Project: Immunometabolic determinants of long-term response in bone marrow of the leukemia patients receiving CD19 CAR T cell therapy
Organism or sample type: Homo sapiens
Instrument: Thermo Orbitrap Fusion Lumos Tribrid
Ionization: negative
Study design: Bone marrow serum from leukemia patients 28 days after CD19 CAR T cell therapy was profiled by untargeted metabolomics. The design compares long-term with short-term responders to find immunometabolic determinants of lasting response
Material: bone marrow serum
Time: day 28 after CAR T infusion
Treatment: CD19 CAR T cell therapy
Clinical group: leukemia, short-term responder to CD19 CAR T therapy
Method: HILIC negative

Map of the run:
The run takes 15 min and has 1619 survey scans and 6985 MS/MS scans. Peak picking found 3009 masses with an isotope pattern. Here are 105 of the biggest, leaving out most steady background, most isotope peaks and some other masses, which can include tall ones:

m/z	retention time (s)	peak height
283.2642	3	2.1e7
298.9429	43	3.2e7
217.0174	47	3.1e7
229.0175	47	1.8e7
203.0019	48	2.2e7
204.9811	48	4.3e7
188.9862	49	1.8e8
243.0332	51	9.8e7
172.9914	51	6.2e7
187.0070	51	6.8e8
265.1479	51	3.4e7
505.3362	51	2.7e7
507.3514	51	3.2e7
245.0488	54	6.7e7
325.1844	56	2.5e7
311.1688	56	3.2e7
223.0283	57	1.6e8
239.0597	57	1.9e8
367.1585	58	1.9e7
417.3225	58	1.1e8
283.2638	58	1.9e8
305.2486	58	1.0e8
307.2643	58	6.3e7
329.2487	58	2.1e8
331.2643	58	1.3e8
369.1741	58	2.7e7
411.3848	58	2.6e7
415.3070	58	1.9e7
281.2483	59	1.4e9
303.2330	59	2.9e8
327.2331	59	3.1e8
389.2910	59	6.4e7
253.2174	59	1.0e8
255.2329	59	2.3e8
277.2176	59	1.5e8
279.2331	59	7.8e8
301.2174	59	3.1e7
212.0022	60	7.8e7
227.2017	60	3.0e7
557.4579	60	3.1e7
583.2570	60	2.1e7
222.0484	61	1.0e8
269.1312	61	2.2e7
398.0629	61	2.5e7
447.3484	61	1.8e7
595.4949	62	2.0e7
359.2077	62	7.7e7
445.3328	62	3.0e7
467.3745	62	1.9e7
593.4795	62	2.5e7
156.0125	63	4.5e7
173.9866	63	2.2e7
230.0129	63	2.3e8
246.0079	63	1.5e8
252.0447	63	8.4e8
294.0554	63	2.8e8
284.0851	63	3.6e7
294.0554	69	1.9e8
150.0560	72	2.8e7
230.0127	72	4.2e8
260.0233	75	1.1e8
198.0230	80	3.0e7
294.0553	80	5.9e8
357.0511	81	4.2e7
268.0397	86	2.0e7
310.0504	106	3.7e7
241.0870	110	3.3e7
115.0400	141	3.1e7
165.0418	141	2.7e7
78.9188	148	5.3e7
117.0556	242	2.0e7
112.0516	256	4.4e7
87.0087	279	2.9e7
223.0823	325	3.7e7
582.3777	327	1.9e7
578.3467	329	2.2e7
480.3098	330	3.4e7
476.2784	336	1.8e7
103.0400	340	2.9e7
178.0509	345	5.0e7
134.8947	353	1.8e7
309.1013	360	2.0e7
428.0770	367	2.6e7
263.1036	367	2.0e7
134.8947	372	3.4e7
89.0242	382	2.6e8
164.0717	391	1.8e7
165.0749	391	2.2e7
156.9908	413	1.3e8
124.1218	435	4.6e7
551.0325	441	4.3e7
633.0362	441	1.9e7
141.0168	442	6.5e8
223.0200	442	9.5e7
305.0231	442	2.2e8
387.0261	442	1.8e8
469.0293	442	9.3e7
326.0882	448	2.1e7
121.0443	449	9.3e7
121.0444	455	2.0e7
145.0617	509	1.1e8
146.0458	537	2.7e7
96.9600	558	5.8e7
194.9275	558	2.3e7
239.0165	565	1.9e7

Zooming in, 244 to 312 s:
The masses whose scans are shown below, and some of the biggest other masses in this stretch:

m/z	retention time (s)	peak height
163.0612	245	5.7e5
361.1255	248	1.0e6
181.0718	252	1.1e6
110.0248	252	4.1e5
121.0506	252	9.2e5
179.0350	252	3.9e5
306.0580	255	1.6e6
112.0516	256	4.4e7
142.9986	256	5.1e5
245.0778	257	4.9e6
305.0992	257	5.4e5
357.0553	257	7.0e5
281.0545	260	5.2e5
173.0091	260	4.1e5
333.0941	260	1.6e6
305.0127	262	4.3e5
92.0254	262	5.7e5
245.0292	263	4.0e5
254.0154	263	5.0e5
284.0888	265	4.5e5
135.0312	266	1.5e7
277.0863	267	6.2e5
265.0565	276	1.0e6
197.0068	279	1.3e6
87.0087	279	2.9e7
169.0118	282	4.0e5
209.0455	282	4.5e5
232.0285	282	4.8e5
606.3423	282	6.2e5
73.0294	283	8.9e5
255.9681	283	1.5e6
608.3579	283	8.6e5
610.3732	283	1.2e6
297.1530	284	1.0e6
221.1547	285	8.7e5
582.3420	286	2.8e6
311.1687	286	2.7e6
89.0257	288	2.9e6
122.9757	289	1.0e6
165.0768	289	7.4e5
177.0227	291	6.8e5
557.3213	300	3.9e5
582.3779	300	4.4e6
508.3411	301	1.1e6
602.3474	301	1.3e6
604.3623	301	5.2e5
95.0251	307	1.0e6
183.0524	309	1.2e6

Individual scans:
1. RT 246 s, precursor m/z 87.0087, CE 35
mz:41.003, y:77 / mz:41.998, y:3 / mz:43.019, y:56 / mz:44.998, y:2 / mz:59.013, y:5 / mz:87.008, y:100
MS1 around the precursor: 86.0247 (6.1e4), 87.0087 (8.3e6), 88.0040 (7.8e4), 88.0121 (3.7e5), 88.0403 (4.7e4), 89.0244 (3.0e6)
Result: Ion formula C3H3O3-; adduct and structure open.

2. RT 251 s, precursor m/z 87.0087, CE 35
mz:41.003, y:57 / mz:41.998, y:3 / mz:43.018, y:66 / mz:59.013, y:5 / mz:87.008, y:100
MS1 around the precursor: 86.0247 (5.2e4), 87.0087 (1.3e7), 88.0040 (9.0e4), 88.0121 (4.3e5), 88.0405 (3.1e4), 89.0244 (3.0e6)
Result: Ion formula C3H3O3-; adduct and structure open.

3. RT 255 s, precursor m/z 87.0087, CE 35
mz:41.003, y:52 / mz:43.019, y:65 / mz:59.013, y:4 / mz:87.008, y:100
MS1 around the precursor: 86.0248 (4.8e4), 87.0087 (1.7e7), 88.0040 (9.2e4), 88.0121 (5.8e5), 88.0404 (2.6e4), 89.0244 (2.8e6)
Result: Fragments: 59.013 C2H3O2-, 43.019 C2H3O-, 41.003 C2HO-. Ion formula C3H3O3-; adduct and structure open. Possibly formed in the source.

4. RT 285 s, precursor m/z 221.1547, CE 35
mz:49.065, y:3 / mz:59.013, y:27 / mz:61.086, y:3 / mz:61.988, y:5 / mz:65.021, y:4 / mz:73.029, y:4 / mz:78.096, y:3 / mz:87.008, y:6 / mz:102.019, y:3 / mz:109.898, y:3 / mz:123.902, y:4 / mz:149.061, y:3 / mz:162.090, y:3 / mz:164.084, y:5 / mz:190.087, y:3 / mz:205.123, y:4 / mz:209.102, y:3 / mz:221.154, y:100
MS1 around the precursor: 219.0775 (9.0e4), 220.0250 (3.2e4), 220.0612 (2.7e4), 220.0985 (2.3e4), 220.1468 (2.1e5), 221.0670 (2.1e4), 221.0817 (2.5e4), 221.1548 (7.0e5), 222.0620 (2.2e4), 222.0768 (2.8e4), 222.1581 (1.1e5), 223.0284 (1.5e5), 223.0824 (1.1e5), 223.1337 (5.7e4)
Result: Ion formula C14H21O2-; adduct and structure open. Likely class: Benzene and substituted derivatives. A better scan would help confirm this.

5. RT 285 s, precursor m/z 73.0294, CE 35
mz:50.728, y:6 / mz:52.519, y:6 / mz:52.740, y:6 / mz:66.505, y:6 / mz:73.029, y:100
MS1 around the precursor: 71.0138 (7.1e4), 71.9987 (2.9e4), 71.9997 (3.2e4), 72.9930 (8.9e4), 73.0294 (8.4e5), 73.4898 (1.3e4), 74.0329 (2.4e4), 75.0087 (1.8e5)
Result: Ion formula C3H5O2-; adduct and structure open. A better scan would help confirm this.

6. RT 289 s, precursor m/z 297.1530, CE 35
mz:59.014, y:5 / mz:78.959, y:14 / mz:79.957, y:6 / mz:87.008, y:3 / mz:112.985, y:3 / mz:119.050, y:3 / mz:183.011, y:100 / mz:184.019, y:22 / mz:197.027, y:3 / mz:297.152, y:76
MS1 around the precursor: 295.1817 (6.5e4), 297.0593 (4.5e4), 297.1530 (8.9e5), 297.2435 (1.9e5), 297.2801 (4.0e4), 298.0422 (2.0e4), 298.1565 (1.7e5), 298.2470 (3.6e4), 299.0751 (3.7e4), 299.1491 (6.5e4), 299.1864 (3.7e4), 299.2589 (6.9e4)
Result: Peaks explained: 183.011 C8H7O3S-, 59.014 C2H3O2-. C16H25O3S-; most likely C16H26O3S as [M-H]-. No structure assigned. Likely class: Benzene and substituted derivatives.
Candidates for C16H26O3S [M-H]-, with the chance of each: 4-decan-3-ylbenzenesulfonic acid, CCCCCCCC(CC)c1ccc(S(=O)(=O)O)cc1 (11%); 4-decan-2-ylbenzenesulfonic acid, CCCCCCCCC(C)c1ccc(S(=O)(=O)O)cc1 (7%); 4-decylbenzenesulfonic acid, CCCCCCCCCCc1ccc(S(=O)(=O)O)cc1 (5%); 4-decan-5-ylbenzenesulfonic acid, CCCCCC(CCCC)c1ccc(S(=O)(=O)O)cc1 (4%); C10-LAS, CCCCCCC(CCC)c1ccc(S(=O)(=O)O)cc1 (4%); something else (69%)

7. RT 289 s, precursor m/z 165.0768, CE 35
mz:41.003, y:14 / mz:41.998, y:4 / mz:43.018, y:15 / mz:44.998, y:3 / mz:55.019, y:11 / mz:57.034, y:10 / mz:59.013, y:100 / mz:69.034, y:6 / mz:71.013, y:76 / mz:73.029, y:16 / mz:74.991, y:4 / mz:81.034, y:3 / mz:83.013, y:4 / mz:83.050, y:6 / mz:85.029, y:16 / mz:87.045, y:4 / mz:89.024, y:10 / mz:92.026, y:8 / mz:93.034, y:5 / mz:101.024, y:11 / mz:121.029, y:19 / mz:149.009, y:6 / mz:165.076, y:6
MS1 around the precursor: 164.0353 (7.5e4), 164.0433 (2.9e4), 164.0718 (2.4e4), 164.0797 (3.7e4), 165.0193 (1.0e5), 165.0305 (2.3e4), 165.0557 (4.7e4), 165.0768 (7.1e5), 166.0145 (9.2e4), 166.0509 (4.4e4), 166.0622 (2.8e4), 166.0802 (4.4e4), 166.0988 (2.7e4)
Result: Assigned product ions: 85.029 C4H5O2-, 73.029 C3H5O2-, 71.013 C3H3O2-, 59.013 C2H3O2-, 43.018 C2H3O-, 41.003 C2HO-. [M-H]- of C6H14O5; best candidate, uncertain: Fucitol, CC(O)C(O)C(O)C(O)CO. Likely class: Organooxygen compounds.
Candidates for C6H14O5 [M-H]-, with the chance of each: Fucitol, CC(O)C(O)C(O)C(O)CO (52%); hexane-1,2,3,4,6-pentol, OCCC(O)C(O)C(O)CO (15%); 3-deoxyhexitol, OCC(O)CC(O)C(O)CO (4%); hexane-1,1,4,5,6-pentol, OCC(O)C(O)CCC(O)O (3%); something else (26%)

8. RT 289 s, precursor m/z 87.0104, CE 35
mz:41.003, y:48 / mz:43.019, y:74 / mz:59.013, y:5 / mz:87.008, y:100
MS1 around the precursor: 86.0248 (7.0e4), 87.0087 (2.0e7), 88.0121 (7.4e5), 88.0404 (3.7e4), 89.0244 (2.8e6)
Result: Peaks explained: 59.013 C2H3O2-, 43.019 C2H3O-, 41.003 C2HO-. Ion formula C3H3O3-; adduct and structure open.

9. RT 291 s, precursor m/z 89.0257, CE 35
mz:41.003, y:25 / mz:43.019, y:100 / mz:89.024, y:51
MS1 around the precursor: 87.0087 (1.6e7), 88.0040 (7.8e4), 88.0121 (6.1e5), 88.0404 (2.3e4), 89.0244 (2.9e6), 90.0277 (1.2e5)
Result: Assigned product ions: 43.019 C2H3O-, 41.003 C2HO-. Ion formula C3H5O3-; adduct and structure open.

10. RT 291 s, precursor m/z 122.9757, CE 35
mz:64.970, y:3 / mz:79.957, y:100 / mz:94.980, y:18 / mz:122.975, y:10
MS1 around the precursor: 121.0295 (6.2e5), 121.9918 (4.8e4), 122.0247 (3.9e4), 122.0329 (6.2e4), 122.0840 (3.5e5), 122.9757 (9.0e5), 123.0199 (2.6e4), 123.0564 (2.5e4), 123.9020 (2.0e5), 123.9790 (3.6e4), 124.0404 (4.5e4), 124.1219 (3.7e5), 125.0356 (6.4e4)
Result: C2H3O4S-; most likely C2H4O4S as [M-H]-. No structure assigned. Likely class: Organic sulfonic acids and derivatives.
Candidates for C2H4O4S [M-H]-, with the chance of each: Sulfoacetaldehyde, O=CCS(=O)(=O)O (48%); oxirane-2-sulfonic acid, O=S(=O)(O)C1CO1 (4%); something else (48%)

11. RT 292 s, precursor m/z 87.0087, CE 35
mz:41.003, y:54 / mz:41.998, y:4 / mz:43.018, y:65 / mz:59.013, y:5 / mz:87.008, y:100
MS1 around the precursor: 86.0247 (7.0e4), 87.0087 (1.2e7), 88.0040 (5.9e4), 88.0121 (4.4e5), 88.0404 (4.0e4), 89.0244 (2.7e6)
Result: Fragment formulas: 59.013 C2H3O2-, 43.018 C2H3O-, 41.003 C2HO-. Ion formula C3H3O3-; adduct and structure open.

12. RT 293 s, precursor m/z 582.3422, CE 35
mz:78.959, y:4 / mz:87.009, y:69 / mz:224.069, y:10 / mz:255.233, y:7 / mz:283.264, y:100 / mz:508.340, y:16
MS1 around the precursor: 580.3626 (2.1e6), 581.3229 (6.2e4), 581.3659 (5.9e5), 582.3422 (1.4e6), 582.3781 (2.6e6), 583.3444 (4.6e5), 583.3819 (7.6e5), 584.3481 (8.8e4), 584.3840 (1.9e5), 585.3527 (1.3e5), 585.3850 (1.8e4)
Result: Fragments: 283.264 C18H35O2-, 224.069 C7H15NO5P-, 87.009 C3H3O3-. Probably PC 18:0, C26H52NO8P, as [M+HCOO]-. The spectrum may be mixed.

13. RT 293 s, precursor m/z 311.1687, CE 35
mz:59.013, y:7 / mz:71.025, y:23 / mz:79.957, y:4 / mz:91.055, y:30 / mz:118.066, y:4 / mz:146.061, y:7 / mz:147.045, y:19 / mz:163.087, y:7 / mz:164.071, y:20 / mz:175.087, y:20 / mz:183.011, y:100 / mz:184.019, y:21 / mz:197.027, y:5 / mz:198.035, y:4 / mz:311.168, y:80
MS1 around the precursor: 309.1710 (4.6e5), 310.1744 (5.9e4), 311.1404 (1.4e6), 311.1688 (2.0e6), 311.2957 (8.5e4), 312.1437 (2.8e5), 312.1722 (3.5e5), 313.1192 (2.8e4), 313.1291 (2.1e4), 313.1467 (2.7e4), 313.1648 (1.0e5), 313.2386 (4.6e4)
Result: Assigned ions: 183.011 C8H7O3S-, 147.045 C9H7O2-, 91.055 C7H7-, 59.013 C2H3O2-. C17H27O3S-; most likely C17H28O3S as [M-H]-. No structure assigned. Likely class: Benzene and substituted derivatives.
Candidates for C17H28O3S [M-H]-, with the chance of each: 4-undecan-6-ylbenzenesulfonic acid, CCCCCC(CCCCC)c1ccc(S(=O)(=O)O)cc1 (4%); 4-undecan-2-ylbenzenesulfonic acid, CCCCCCCCCC(C)c1ccc(S(=O)(=O)O)cc1 (4%); 4-undecan-3-ylbenzenesulfonic acid, CCCCCCCCC(CC)c1ccc(S(=O)(=O)O)cc1 (3%); C11-LAS, CCCCCCC(CCCC)c1ccc(S(=O)(=O)O)cc1 (3%); something else (86%)

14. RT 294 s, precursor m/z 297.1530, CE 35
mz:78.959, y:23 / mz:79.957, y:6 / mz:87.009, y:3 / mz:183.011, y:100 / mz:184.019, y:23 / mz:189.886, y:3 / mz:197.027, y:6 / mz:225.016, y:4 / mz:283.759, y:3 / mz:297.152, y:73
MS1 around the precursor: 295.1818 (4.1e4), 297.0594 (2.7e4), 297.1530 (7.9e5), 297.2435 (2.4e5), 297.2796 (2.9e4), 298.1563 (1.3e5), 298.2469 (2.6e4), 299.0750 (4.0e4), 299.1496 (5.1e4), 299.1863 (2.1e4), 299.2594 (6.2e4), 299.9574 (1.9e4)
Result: Fragment formulas: 197.027 C9H9O3S-, 183.011 C8H7O3S-. C16H25O3S-; most likely C16H26O3S as [M-H]-. No structure assigned. Likely class: Benzene and substituted derivatives.
Candidates for C16H26O3S [M-H]-, with the chance of each: 4-decan-3-ylbenzenesulfonic acid, CCCCCCCC(CC)c1ccc(S(=O)(=O)O)cc1 (11%); 4-decan-2-ylbenzenesulfonic acid, CCCCCCCCC(C)c1ccc(S(=O)(=O)O)cc1 (7%); 4-decylbenzenesulfonic acid, CCCCCCCCCCc1ccc(S(=O)(=O)O)cc1 (5%); 4-decan-5-ylbenzenesulfonic acid, CCCCCC(CCCC)c1ccc(S(=O)(=O)O)cc1 (4%); C10-LAS, CCCCCCC(CCC)c1ccc(S(=O)(=O)O)cc1 (4%); something else (69%)

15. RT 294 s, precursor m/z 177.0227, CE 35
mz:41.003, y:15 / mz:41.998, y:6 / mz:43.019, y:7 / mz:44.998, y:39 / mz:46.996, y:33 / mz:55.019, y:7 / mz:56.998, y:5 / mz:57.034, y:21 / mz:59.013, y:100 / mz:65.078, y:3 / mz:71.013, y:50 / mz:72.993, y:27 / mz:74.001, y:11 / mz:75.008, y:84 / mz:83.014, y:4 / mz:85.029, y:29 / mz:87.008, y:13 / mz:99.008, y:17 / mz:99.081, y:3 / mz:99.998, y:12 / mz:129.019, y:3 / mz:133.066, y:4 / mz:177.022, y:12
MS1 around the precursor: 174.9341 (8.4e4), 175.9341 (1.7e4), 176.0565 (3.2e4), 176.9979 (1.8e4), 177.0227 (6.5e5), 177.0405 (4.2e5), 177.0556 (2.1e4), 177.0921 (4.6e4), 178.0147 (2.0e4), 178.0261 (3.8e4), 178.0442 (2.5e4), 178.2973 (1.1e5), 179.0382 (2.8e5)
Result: Assigned product ions: 75.008 C2H3O3-, 59.013 C2H3O2-. C6H9O4S-; most likely C6H10O4S as [M-H]-. No structure assigned. Likely class: Organooxygen compounds.
Candidates for C6H10O4S [M-H]-, with the chance of each: 2,3-dihydroxy-5-methylthio-4-pentenoic acid, CSC=CC(O)C(O)C(=O)O (13%); CSCC1OC(=O)C(O)C1O (in silico) (10%); 3-hydroxy-5-methylsulfanyloxolane-2-carboxylic acid, CSC1CC(O)C(C(=O)O)O1 (4%); something else (73%)

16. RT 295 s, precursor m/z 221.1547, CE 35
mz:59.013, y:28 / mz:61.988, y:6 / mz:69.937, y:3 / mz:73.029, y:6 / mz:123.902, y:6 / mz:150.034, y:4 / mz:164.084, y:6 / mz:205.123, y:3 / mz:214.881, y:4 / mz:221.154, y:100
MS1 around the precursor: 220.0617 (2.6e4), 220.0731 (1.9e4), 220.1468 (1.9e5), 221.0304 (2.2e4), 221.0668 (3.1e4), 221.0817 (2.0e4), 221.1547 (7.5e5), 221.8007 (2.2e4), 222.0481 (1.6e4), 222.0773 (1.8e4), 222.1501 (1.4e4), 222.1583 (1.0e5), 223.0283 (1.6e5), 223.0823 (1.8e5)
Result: Fragment formulas: 205.123 C13H17O2-, 73.029 C3H5O2-, 59.013 C2H3O2-. Ion formula C14H21O2-; adduct and structure open. Likely class: Benzene and substituted derivatives.

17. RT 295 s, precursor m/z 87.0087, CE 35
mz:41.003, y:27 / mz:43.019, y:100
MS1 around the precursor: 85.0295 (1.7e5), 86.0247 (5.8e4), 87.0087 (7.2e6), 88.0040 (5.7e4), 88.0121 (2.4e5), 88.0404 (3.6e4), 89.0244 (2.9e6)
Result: Fragments: 43.019 C2H3O-, 41.003 C2HO-. Ion formula C3H3O3-; adduct and structure open.

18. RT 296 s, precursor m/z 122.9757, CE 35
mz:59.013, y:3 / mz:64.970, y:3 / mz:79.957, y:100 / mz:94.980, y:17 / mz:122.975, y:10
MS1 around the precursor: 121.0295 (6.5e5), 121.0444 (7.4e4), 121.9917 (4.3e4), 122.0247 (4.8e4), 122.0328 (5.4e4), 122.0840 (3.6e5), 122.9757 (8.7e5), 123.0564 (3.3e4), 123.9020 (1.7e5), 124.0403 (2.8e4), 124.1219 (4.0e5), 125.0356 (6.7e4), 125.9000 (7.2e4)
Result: C2H3O4S-; most likely C2H4O4S as [M-H]-. No structure assigned. Likely class: Organic sulfonic acids and derivatives.
Candidates for C2H4O4S [M-H]-, with the chance of each: Sulfoacetaldehyde, O=CCS(=O)(=O)O (48%); oxirane-2-sulfonic acid, O=S(=O)(O)C1CO1 (4%); something else (48%)

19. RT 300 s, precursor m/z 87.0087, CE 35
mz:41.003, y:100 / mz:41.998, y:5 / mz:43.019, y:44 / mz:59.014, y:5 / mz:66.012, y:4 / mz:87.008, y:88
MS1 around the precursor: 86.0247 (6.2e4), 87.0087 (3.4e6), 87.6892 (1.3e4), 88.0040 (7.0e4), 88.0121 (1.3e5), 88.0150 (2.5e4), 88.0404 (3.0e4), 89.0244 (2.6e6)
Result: Assigned product ions: 59.014 C2H3O2-, 43.019 C2H3O-, 41.003 C2HO-. Ion formula C3H3O3-; adduct and structure open.

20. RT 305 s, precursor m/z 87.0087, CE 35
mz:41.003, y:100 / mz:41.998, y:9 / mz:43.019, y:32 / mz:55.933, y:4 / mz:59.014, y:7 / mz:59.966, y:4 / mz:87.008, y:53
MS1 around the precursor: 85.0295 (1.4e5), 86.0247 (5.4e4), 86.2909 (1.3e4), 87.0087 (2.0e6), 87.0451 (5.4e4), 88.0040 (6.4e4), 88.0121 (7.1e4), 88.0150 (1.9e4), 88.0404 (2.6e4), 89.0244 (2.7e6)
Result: Fragments: 59.014 C2H3O2-, 43.019 C2H3O-, 41.003 C2HO-. Ion formula C3H3O3-; adduct and structure open.

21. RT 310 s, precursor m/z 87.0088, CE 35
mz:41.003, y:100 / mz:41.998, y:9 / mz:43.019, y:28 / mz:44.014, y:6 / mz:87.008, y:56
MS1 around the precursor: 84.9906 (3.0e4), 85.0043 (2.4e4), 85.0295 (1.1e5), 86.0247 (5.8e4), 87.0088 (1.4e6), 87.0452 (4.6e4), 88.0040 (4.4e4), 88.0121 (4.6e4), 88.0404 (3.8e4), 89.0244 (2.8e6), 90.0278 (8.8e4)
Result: Fragments: 43.019 C2H3O-, 41.003 C2HO-. Ion formula C3H3O3-; adduct and structure open.

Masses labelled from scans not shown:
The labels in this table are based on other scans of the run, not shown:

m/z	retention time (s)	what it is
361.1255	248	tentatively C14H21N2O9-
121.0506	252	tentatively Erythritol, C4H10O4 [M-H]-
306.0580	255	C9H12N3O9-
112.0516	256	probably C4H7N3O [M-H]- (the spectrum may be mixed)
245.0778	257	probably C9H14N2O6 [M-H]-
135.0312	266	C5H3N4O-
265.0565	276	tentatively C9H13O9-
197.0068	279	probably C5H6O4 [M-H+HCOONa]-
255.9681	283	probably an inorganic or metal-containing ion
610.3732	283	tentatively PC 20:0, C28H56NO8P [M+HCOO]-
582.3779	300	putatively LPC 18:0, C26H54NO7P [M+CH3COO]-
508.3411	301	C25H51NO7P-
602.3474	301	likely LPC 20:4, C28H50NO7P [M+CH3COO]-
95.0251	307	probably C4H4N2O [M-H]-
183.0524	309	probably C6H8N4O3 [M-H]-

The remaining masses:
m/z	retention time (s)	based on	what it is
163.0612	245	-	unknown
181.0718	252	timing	probably [M+CH3COO]- of the molecule that gives 121.0506 (tentatively Erythritol)
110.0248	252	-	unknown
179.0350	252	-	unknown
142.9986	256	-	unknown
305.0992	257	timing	probably [M+CH3COO]- of the molecule that gives 245.0778 (C9H14N2O6)
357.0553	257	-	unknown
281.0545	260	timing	probably [M+Cl]- of the molecule that gives 245.0778 (C9H14N2O6)
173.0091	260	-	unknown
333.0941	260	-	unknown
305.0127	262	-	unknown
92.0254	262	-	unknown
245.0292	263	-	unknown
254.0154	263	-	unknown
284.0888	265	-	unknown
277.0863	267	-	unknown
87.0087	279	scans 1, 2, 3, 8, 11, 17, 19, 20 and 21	C3H3O3-
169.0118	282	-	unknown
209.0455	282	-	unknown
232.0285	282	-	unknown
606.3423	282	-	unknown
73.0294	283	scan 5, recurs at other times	probably C3H5O2- (perhaps background, or a peak's tail)
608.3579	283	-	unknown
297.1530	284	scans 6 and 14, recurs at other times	probably C16H26O3S [M-H]- (perhaps background, or a peak's tail)
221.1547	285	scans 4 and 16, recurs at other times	probably C14H21O2- (perhaps background, or a peak's tail)
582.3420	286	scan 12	likely PC 18:0, C26H52NO8P [M+HCOO]- (the spectrum may be mixed)
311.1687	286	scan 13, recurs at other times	probably C17H28O3S [M-H]- (perhaps background, or a peak's tail)
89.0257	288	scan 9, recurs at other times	C3H5O3- (perhaps background, or a peak's tail)
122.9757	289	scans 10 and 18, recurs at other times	probably C2H4O4S [M-H]- (perhaps background, or a peak's tail)
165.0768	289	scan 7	tentatively Fucitol, C6H14O5 [M-H]-
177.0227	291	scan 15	probably C6H10O4S [M-H]-
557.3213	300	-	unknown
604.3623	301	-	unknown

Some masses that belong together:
- At 252 s, 2 masses probably come from one molecule, tentatively Erythritol (C4H10O4): 121.0506 [M-H]- and 181.0718 [M+CH3COO]-.
- At 257 s, 3 masses probably come from one molecule, C9H14N2O6: 245.0778 [M-H]-, 305.0992 [M+CH3COO]- and 281.0545 [M+Cl]-.